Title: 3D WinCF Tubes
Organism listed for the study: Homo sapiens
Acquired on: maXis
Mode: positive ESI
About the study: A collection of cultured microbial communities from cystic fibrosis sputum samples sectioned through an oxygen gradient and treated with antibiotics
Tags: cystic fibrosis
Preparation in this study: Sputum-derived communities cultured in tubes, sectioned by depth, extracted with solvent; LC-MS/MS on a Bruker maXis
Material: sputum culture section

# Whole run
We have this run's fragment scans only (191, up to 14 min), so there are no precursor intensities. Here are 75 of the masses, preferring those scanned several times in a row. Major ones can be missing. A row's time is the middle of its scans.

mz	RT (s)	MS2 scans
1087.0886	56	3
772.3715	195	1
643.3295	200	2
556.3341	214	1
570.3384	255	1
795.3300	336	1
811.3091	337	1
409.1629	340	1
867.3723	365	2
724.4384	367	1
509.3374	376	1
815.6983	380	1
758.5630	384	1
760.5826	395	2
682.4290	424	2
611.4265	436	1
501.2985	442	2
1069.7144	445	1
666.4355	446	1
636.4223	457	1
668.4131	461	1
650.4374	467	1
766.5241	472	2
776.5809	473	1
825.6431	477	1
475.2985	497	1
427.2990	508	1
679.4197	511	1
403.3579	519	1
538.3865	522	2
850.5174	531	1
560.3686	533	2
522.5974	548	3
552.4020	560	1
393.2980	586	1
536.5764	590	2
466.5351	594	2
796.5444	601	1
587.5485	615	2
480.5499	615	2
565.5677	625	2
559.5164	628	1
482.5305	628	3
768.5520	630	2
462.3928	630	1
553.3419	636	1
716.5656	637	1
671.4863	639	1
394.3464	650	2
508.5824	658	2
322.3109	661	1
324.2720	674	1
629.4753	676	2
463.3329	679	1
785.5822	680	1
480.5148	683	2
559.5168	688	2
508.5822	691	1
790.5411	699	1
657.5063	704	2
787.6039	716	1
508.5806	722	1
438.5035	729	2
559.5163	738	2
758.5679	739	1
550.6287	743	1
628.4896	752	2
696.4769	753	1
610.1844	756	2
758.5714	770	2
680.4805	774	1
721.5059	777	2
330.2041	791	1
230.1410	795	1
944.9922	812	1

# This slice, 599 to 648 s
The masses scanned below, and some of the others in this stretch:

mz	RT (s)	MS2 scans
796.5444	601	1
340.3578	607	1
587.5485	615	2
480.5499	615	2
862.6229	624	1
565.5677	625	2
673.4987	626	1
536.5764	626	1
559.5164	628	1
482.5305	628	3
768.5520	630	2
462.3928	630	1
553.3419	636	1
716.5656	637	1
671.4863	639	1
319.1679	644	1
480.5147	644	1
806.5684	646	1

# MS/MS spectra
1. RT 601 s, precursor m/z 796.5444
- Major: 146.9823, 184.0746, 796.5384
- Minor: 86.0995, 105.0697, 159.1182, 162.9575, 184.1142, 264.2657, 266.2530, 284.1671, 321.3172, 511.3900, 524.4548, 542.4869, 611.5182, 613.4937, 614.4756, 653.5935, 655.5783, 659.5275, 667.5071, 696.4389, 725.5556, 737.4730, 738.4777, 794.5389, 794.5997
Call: Best ion formula, uncertain: C44H79NO9P+.
Peak assignments: 796.5384 C44H79NO9P+ precursor | 737.4730 C41H70O9P+ loss of C3H9N | 667.5071 C39H72O6P+ loss of C5H7NO3 | 659.5275 C41H71O6+ loss of C3H8NO3P | 511.3900 C30H56O4P+ | 264.2657 C18H34N+ | 184.0746 C12H10NO+ | 146.9823 C4H4O4P+ | 105.0697 C8H9+

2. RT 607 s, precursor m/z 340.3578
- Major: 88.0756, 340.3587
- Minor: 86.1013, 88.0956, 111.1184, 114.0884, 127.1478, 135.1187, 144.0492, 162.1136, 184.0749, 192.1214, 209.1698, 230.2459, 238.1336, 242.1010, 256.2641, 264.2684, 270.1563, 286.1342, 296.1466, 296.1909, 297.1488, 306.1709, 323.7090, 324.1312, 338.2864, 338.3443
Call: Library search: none. No formula scored well. Fragments with one fitting formula: 127.1478 C9H19+, 88.0756 C4H10NO+.

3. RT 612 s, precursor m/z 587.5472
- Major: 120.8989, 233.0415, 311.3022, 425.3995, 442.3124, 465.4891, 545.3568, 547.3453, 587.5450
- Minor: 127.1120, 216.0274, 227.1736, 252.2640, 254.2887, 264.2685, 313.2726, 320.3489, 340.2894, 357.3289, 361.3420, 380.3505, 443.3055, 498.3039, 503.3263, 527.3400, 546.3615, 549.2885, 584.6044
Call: Best ion formula, uncertain: C36H72N2NaO2+. Another ion of the same compound would help confirm this.

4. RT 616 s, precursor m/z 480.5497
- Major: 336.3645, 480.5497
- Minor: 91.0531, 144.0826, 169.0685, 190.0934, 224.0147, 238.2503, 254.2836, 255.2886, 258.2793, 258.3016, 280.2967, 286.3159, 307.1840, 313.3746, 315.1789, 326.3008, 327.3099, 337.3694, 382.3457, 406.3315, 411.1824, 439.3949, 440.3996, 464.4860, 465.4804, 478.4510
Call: Best ion formula, uncertain: C33H70N+.

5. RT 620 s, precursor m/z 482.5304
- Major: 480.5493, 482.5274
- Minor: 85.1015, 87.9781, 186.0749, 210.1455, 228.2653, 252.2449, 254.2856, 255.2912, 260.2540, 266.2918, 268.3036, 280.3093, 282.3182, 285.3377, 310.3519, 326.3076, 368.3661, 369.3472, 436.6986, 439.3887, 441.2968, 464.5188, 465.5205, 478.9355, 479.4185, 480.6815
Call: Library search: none. No formula scored well. Losses from the precursor: H2O to 464.5188. Fragments with one fitting formula: 85.1015 C6H13+.

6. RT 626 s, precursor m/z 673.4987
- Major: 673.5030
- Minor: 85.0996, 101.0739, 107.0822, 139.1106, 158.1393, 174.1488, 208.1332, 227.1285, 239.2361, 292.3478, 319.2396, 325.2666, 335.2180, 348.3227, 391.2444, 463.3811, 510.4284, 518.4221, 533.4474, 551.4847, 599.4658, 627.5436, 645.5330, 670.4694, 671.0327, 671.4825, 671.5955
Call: Best ion formula, uncertain: C39H70NaO7+. Another ion of the same compound would help confirm this.

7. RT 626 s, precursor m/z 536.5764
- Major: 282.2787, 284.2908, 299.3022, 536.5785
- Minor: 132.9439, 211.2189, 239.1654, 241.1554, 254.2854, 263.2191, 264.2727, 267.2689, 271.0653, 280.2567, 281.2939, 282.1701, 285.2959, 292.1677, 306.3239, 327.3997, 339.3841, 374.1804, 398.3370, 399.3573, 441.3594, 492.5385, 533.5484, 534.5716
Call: Best ion formula, uncertain: C36H74NO+. A better scan would help confirm this.

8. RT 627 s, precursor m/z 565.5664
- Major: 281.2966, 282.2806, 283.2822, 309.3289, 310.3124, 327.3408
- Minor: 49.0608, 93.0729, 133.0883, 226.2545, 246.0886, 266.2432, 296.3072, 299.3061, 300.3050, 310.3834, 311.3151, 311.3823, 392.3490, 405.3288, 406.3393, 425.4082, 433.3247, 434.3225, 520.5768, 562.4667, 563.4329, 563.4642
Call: Best ion formula, uncertain: C36H73N2O2+.

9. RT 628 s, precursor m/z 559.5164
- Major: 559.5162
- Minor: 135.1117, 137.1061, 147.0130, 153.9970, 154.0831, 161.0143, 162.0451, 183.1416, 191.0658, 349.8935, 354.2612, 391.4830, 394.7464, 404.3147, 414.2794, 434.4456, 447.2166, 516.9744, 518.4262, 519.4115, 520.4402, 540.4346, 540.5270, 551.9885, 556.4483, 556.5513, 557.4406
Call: Best ion formula, uncertain: C34H68N2NaO2+. Another ion of the same compound would help confirm this.

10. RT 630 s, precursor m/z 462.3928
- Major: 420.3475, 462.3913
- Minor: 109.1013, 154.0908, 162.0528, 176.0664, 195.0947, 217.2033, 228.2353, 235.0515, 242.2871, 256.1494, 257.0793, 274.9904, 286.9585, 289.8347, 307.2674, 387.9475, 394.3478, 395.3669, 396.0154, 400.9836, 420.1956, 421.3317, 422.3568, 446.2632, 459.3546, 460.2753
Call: Best ion formula, uncertain: C27H53NNaO3+. Another ion of the same compound would help confirm this.

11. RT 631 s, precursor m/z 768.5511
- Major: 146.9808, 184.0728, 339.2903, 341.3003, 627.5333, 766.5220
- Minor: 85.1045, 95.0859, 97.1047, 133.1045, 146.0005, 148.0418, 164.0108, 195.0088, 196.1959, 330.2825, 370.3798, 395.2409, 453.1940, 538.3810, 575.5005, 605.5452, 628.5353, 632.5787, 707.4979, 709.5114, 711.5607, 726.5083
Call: Best ion formula, uncertain: C43H79NO8P+. Likely class: Glycerophospholipids.
Peak assignments: 726.5083 C40H73NO8P+ loss of C3H6 | 709.5114 C41H74O7P+ loss of C2H5NO | 707.4979 C41H72O7P+ loss of C2H7NO | 627.5333 C41H71O4+ loss of C2H8NO4P | 575.5005 C37H67O4+ loss of C6H12NO4P | 538.3810 C27H57NO7P+ | 184.0728 C5H15NO4P+ | 164.0108 C4H7NO4P+ | 146.0005 C4H5NO3P+ | 95.0859 C7H11+

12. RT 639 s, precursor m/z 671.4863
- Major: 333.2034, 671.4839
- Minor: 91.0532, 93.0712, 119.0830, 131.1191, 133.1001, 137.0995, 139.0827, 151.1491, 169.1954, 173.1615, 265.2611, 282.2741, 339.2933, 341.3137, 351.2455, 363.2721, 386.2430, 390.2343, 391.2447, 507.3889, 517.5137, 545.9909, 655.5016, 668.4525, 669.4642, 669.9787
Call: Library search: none. No formula scored well. Fragments with one fitting formula: 169.1954 C12H25+.

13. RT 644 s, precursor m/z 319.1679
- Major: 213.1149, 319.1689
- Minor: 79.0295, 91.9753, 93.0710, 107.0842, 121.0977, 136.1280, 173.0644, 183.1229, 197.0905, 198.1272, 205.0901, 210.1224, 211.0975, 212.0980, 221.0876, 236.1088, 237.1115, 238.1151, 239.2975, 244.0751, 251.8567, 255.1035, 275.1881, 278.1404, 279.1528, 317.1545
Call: Best ion formula, uncertain: C20H24NaO2+. Another ion of the same compound would help confirm this. Much of the strong signal is not assigned to this ion.

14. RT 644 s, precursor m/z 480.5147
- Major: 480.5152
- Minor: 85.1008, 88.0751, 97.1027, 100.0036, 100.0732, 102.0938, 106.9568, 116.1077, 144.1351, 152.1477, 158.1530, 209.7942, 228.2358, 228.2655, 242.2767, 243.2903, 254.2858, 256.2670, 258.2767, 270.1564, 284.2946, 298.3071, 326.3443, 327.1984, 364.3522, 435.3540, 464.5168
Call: Best ion formula, uncertain: C32H66NO+. A better scan would help confirm this.

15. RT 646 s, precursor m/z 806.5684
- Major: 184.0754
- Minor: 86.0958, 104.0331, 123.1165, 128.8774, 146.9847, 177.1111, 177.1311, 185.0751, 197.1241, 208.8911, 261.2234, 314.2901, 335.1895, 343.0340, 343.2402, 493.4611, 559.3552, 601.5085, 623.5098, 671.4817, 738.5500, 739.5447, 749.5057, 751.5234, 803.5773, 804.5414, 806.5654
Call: Ion C46H81NO8P+, likely [M+H]+ of C46H80NO8P; structure open. Likely class: Glycerophospholipids.
Peak assignments: 806.5654 C46H81NO8P+ precursor | 751.5234 C43H76O8P+ loss of C3H5N | 749.5057 C43H74O8P+ loss of C3H7N | 559.3552 C33H52O5P+ | 493.4611 C32H61O3+ | 184.0754 C12H10NO+ | 146.9847 C4H4O4P+ | 123.1165 C9H15+ | 104.0331 C3H6NO3+ | 86.0958 C5H12N+

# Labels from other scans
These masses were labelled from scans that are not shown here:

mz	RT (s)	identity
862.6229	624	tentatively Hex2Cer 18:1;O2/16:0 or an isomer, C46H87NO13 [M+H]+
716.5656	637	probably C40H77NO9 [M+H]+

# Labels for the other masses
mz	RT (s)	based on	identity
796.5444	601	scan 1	tentatively C44H79NO9P+
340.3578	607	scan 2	not assigned
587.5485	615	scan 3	tentatively C36H72N2NaO2+
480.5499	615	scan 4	tentatively C33H70N+
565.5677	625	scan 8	tentatively C36H73N2O2+
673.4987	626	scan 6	tentatively C39H70NaO7+
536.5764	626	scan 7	tentatively C36H74NO+
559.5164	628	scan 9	tentatively C34H68N2NaO2+
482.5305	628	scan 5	not assigned
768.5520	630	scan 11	tentatively C43H79NO8P+
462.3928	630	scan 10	tentatively C27H53NNaO3+
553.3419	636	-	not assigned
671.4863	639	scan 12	not assigned
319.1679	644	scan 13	tentatively C20H24NaO2+ (the spectrum may be mixed)
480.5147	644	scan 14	tentatively C32H66NO+
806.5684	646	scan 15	probably C46H80NO8P [M+H]+